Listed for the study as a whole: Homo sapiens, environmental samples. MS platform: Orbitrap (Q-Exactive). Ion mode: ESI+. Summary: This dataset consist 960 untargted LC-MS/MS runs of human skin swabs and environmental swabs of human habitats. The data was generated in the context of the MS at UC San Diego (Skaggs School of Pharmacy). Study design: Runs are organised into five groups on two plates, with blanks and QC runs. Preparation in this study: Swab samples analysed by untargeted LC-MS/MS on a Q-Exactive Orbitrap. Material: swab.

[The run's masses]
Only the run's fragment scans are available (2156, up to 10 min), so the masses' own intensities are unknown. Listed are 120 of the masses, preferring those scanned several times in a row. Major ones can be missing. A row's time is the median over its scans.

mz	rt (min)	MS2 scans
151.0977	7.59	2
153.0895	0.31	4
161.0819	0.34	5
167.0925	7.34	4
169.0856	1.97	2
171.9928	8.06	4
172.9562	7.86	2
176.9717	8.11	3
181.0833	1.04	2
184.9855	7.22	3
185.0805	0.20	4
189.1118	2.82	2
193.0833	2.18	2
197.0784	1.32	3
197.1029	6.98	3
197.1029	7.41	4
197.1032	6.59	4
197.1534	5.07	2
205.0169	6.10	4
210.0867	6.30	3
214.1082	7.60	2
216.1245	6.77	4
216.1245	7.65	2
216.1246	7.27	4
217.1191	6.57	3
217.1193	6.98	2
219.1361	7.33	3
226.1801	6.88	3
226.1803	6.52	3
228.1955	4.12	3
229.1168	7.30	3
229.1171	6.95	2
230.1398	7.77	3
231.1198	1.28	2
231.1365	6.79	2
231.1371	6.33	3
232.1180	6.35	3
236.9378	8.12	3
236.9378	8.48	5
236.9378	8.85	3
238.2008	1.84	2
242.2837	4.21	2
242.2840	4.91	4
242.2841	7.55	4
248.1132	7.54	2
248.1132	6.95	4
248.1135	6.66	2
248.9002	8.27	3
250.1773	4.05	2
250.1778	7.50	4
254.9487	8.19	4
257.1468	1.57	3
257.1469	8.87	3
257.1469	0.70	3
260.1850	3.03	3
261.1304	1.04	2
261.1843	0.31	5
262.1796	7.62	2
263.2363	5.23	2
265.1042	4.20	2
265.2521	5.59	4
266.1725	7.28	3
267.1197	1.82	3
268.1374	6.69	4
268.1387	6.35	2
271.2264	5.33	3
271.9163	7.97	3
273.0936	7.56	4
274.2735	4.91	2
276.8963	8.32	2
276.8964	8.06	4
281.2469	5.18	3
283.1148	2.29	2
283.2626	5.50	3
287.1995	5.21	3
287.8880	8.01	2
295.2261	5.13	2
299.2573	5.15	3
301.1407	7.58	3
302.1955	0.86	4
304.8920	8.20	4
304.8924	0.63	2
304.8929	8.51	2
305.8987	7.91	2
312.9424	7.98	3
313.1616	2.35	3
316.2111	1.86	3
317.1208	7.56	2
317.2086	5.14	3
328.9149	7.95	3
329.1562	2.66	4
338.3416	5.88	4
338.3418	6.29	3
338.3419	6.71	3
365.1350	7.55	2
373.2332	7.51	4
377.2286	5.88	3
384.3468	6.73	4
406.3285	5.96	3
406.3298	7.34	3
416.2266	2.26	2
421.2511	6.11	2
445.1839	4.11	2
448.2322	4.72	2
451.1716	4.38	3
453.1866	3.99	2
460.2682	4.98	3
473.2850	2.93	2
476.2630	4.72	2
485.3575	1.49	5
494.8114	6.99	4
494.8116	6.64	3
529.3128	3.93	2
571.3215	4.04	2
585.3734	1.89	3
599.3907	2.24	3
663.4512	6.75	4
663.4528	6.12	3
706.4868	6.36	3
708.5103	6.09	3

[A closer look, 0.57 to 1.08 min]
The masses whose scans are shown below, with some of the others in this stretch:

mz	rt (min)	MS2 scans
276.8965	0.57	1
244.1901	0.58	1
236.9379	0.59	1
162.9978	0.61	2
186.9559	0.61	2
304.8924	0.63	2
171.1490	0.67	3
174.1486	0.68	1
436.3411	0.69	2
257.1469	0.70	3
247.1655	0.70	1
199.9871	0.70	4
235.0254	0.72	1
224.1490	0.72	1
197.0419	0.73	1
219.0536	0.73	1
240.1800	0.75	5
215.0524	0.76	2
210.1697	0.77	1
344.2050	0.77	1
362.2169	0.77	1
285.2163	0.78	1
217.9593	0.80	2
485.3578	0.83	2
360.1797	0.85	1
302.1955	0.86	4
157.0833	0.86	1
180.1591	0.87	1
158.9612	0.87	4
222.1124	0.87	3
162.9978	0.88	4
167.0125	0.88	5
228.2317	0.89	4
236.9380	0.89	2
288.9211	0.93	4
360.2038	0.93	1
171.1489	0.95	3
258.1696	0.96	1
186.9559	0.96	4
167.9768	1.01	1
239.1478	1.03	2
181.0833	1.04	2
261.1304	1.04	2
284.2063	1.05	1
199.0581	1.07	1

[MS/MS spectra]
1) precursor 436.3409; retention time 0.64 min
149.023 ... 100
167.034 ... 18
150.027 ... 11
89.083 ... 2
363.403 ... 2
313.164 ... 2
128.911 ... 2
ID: Ion C26H46NO4+, likely [M+NH4]+ of C26H42O4; structure open. (p = 0.84). Class: Benzene and substituted derivatives.
Ranked candidates for C26H42O4 [M+NH4]+:
- Dinonyl phthalate, CCCCCCCCCOC(=O)c1ccccc1C(=O)OCCCCCCCCC: 0.10
- dinonan-2-yl benzene-1,3-dicarboxylate, CCCCCCCC(C)OC(=O)c1cccc(C(=O)OC(C)CCCCCCC)c1: 0.03
- Di(2,6-dimethyl-4-heptyl) phthalate, CC(C)CC(CC(C)C)OC(=O)c1ccccc1C(=O)OC(CC(C)C)CC(C)C: 0.03
- something else: 0.84
Peak assignments:
- 149.023 C8H5O3+
- 167.034 C8H7O4+

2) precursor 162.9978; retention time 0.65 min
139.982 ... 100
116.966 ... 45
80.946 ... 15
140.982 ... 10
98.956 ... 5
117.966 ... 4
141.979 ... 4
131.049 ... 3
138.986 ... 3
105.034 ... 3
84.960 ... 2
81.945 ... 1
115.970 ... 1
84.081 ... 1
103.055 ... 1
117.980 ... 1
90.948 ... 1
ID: Reads as inorganic or metal-containing ion. (p = 0.80)

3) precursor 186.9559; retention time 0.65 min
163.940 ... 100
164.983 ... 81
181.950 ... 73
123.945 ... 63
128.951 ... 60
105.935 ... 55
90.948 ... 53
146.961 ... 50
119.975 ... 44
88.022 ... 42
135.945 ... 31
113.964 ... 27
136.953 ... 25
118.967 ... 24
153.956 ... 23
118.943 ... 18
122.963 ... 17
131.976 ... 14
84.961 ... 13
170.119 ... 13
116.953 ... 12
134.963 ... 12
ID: Reads as inorganic or metal-containing ion. (p = 0.80)

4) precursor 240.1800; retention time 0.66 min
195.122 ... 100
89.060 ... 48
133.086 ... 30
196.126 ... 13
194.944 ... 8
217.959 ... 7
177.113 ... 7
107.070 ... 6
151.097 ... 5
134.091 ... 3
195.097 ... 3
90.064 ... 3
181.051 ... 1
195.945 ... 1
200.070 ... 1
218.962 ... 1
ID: [M+NH4]+ of C10H22O5, probably 3,6,9,12-Tetraoxatetradecan-1-ol, CCOCCOCCOCCOCCO. (p = 0.73). Class: Organooxygen compounds.
Ranked candidates for C10H22O5 [M+NH4]+:
- 3,6,9,12-Tetraoxatetradecan-1-ol, CCOCCOCCOCCOCCO: 0.73
- something else: 0.27
Peak assignments:
- 89.060 C4H9O2+
- 107.070 C4H11O3+ (piece *OCCOCCO)
- 151.097 C6H15O4+ (piece *OCCOCCOCCO)
- 177.113 C8H17O4+
- 195.122 C8H19O5+ (C2H7N lost)

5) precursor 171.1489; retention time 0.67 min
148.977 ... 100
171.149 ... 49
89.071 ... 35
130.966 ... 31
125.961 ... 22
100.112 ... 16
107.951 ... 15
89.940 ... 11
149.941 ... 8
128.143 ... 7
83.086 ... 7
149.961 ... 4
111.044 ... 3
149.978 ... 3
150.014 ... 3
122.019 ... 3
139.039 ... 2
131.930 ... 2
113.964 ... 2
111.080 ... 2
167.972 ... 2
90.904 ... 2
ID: The ion is C9H19N2O+. This scan alone may not settle the call. Much of the strong signal is not assigned to this ion.

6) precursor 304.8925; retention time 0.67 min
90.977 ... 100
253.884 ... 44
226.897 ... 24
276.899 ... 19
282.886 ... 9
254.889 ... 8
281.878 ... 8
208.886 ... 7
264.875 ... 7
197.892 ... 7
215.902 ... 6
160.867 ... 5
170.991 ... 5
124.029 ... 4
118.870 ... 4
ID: Reads as inorganic or metal-containing ion. (p = 0.80)

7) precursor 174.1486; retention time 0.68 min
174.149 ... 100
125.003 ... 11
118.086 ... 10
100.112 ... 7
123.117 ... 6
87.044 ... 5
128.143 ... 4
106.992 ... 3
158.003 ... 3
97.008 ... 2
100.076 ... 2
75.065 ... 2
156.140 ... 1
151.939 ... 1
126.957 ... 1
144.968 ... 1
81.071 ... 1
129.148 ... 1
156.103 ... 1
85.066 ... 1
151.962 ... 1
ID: Ion C9H20NO2+, likely [M+H]+ of C9H19NO2; structure open.

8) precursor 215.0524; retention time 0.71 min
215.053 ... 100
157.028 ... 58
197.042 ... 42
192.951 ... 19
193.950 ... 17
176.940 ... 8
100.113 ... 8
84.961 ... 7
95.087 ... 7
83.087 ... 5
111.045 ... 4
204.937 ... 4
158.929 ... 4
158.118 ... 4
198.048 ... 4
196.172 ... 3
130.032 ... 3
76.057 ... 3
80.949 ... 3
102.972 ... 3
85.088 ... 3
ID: Best ion formula, uncertain: C7H12NaO6+. May be an in-source fragment.

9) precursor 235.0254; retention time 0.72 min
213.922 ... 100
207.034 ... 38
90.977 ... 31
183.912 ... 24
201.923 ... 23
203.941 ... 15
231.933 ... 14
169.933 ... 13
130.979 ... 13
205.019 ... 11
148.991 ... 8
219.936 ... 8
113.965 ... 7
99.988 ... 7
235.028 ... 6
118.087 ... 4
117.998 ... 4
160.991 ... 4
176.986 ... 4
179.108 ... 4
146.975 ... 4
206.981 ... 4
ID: Reads as inorganic or metal-containing ion. (p = 0.65)

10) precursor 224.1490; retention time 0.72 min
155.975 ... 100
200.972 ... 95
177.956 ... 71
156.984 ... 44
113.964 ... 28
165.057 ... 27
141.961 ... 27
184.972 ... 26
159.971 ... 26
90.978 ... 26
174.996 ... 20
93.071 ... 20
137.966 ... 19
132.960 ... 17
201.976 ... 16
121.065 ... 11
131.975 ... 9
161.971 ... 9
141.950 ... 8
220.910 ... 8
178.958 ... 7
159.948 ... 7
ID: Reads as inorganic or metal-containing ion. (p = 0.80)

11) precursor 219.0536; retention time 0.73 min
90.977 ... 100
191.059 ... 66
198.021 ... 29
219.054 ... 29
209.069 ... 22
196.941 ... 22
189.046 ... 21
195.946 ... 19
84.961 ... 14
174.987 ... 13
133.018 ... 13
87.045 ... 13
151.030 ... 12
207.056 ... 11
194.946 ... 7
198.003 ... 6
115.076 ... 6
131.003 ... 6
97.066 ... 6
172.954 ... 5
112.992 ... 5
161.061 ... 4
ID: Probably not a sample metabolite as such: iron adduct ion, FeC5H15N4O2+. (p = 0.89)

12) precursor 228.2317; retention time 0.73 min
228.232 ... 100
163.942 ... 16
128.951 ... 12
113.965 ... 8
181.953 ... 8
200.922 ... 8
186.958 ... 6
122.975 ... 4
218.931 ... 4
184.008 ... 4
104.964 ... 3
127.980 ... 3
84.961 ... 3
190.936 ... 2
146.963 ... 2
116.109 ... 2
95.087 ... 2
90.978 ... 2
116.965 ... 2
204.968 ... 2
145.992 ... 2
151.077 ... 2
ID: Best ion formula, uncertain: C14H30NO+. This scan alone may not settle the call.

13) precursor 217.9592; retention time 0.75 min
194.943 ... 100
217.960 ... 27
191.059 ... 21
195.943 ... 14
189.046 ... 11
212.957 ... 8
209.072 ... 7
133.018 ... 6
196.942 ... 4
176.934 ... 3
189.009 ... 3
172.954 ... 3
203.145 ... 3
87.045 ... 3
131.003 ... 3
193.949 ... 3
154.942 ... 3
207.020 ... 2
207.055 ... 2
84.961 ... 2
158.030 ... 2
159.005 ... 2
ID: Reads as inorganic or metal-containing ion. (p = 0.80)

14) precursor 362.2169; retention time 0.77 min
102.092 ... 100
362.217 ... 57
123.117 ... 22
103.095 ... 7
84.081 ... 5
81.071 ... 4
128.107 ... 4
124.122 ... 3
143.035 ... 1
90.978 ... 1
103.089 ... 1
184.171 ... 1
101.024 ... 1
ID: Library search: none. Formula candidates: C17H32NO7+, score 0.79; C18H36NO2S2+, score 0.14. Fragments with one fitting formula: 123.117 C9H15+, 102.092 C5H12NO+.

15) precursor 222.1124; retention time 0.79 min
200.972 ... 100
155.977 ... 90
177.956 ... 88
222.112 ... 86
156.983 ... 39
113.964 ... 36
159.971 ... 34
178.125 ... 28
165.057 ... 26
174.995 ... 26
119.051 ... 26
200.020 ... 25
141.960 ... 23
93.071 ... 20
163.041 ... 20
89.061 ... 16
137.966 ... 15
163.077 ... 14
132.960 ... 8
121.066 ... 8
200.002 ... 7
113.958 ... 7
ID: The ion is C12H16NO3+. This scan alone may not settle the call. Much of the strong signal is not assigned to this ion.

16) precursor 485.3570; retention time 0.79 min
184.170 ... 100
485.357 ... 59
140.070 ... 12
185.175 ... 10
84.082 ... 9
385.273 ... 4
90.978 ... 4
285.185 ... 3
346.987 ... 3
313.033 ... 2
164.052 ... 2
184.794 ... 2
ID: [M+H]+ of C26H48N2O6; best candidate, uncertain: CC1(C)CC(OC(=O)CCC(=O)OC2CC(C)(C)N(CCO)C(C)(C)C2)CC(C)(C)N1CCO. This scan alone may not settle the call. (p = 0.64).
Ranked candidates for C26H48N2O6 [M+H]+:
- CC1(C)CC(OC(=O)CCC(=O)OC2CC(C)(C)N(CCO)C(C)(C)C2)CC(C)(C)N1CCO: 0.64
- CCON1C(C)(C)CC(OC(=O)CCC(=O)OC2CC(C)(C)N(OCC)C(C)(C)C2)CC1(C)C: 0.03
- something else: 0.33
Peak assignments:
- 84.082 C5H10N+
- 184.170 C11H22NO+
- 485.357 precursor

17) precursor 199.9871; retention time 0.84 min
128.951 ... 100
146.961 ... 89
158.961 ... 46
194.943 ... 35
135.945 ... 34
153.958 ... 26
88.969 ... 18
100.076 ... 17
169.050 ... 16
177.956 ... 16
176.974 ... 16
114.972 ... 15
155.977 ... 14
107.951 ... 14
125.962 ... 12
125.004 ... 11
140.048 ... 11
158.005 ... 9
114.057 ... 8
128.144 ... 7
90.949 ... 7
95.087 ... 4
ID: Reads as inorganic or metal-containing ion. (p = 0.80)

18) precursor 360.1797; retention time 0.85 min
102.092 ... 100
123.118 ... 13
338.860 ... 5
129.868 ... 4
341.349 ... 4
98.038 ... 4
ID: Ion C20H26NO5+, likely [M+H]+ of C20H25NO5; structure open. This scan alone may not settle the call. (p = 0.76).
Ranked candidates for C20H25NO5 [M+H]+:
- CCCCC(NCc1c(O)ccc2c3c(c(=O)oc12)CCCC3)C(=O)O: 0.15
- CC(C)CC(NCc1c(O)ccc2c3c(c(=O)oc12)CCCC3)C(=O)O: 0.07
- CCC(C)C(NCc1c(O)ccc2c3c(c(=O)oc12)CCCC3)C(=O)O: 0.03
- something else: 0.75
Peak assignments:
- 102.092 C5H12NO+
- 123.118 C9H15+

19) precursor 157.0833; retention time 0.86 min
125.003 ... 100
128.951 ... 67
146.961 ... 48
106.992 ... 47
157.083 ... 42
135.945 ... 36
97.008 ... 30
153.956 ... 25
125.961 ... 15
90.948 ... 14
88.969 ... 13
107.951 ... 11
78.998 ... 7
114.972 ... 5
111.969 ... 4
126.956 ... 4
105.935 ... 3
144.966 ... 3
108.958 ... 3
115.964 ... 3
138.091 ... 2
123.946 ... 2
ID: Best ion formula, uncertain: C6H14NaO3+. This spectrum alone may not be enough to confirm it. Much of the strong signal is not assigned to this ion.

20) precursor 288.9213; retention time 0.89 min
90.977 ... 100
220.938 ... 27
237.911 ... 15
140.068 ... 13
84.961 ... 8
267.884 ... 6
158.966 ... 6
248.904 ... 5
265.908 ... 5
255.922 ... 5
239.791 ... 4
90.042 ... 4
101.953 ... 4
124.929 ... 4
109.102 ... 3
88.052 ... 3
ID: Reads as inorganic or metal-containing ion. (p = 0.80)

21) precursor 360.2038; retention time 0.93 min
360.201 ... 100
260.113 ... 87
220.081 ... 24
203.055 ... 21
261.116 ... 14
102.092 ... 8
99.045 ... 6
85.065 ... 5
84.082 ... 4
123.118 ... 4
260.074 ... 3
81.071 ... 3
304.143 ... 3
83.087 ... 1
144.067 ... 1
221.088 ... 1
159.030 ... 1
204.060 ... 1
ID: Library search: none. No confident formula. Fragments with one fitting formula: 102.092 C5H12NO+, 85.065 C5H9O+.

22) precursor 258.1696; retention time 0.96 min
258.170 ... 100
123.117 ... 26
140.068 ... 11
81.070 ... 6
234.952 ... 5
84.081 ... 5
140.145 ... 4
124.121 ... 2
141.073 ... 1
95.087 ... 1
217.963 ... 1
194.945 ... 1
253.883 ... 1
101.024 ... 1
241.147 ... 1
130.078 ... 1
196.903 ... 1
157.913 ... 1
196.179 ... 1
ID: Best ion formula, uncertain: C13H24NO4+. This scan alone may not settle the call. (p = 0.79).
Peak assignments:
- 81.070 C6H9+ (C7H15NO4 lost)
- 84.081 C5H10N+ (C8H14O4 lost)
- 95.087 C7H11+ (C6H13NO4 lost)
- 123.117 C9H15+ (C4H9NO4 lost)
- 258.170 precursor

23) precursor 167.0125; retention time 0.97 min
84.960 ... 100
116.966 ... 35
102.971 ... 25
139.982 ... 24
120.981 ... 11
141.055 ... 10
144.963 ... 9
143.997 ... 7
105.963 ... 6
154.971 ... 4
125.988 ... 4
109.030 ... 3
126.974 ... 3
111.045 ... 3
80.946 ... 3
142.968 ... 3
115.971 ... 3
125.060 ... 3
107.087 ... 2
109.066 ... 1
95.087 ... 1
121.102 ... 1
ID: Reads as inorganic or metal-containing ion. (p = 0.80)

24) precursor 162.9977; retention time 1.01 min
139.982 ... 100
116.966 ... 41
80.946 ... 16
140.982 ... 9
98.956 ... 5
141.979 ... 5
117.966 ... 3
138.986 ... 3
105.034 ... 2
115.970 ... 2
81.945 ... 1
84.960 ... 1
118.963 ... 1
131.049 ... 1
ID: Reads as inorganic or metal-containing ion. (p = 0.80)

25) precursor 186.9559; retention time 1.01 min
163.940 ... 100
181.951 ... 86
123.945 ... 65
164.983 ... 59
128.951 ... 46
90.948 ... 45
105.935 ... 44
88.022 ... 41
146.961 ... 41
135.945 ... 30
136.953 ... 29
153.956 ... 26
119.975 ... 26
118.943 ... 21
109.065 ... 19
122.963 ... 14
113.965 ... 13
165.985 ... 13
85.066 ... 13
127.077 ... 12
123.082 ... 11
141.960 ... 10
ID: Reads as inorganic or metal-containing ion. (p = 0.80)

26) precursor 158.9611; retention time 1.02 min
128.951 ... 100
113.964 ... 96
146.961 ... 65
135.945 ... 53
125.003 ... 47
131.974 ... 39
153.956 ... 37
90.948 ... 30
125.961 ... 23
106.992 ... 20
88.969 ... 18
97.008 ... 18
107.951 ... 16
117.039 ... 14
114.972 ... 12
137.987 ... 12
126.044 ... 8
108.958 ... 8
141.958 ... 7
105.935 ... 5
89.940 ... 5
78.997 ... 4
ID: Reads as inorganic or metal-containing ion. (p = 0.80)

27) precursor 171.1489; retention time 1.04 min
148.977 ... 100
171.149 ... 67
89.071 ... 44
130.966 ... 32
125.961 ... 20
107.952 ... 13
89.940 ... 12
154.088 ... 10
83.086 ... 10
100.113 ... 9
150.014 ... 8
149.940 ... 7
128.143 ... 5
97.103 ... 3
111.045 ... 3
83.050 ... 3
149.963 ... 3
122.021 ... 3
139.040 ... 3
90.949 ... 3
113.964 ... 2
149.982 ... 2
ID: Best ion formula, uncertain: C9H19N2O+. This scan alone may not settle the call. Much of the strong signal is not assigned to this ion.

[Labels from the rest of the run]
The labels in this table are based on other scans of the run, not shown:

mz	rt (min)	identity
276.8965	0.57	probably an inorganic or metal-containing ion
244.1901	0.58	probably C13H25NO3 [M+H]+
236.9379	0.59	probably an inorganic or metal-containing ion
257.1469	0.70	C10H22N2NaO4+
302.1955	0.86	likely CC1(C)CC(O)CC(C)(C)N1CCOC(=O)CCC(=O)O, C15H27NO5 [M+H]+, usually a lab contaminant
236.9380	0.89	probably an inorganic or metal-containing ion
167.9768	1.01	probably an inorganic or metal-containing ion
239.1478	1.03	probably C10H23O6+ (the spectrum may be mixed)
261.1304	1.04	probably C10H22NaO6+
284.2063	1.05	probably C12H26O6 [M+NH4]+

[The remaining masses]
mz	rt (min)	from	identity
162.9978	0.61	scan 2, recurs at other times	probably an inorganic or metal-containing ion (perhaps background, or a peak's tail)
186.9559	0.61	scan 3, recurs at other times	probably an inorganic or metal-containing ion (perhaps background, or a peak's tail)
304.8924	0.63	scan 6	probably an inorganic or metal-containing ion
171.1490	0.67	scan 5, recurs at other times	probably C9H19N2O+ (the spectrum may be mixed) (perhaps background, or a peak's tail)
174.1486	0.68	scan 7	probably C9H19NO2 [M+H]+
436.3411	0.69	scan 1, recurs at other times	probably C26H42O4 [M+NH4]+ (perhaps background, or a peak's tail)
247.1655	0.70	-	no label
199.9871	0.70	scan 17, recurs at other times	probably an inorganic or metal-containing ion (perhaps background, or a peak's tail)
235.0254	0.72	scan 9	probably an inorganic or metal-containing ion
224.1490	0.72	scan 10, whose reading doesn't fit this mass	no label
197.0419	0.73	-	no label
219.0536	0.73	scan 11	probably an iron adduct ion
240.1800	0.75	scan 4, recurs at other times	likely 3,6,9,12-Tetraoxatetradecan-1-ol, C10H22O5 [M+NH4]+, usually a lab contaminant (perhaps background, or a peak's tail)
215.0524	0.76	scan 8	tentatively C7H12NaO6+
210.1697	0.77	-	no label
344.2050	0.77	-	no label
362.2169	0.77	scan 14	no label
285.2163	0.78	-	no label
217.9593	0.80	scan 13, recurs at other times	probably an inorganic or metal-containing ion (perhaps background, or a peak's tail)
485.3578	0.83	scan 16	tentatively CC1(C)CC(OC(=O)CCC(=O)OC2CC(C)(C)N(CCO)C(C)(C)C2)CC(C)(C)N1CCO, C26H48N2O6 [M+H]+, usually a lab contaminant
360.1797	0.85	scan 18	probably C20H25NO5 [M+H]+
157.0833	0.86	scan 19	tentatively C6H14NaO3+ (the spectrum may be mixed)
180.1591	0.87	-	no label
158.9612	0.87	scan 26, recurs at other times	probably an inorganic or metal-containing ion (perhaps background, or a peak's tail)
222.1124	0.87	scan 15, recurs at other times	probably C12H16NO3+ (the spectrum may be mixed) (perhaps background, or a peak's tail)
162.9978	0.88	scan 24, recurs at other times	probably an inorganic or metal-containing ion (perhaps background, or a peak's tail)
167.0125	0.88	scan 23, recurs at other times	probably an inorganic or metal-containing ion (perhaps background, or a peak's tail)
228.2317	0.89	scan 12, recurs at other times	tentatively C14H30NO+ (perhaps background, or a peak's tail)
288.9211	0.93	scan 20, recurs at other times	probably an inorganic or metal-containing ion (perhaps background, or a peak's tail)
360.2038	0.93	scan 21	no label
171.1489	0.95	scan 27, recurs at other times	tentatively C9H19N2O+ (the spectrum may be mixed) (perhaps background, or a peak's tail)
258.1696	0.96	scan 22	tentatively C13H24NO4+
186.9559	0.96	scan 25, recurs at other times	probably an inorganic or metal-containing ion (perhaps background, or a peak's tail)
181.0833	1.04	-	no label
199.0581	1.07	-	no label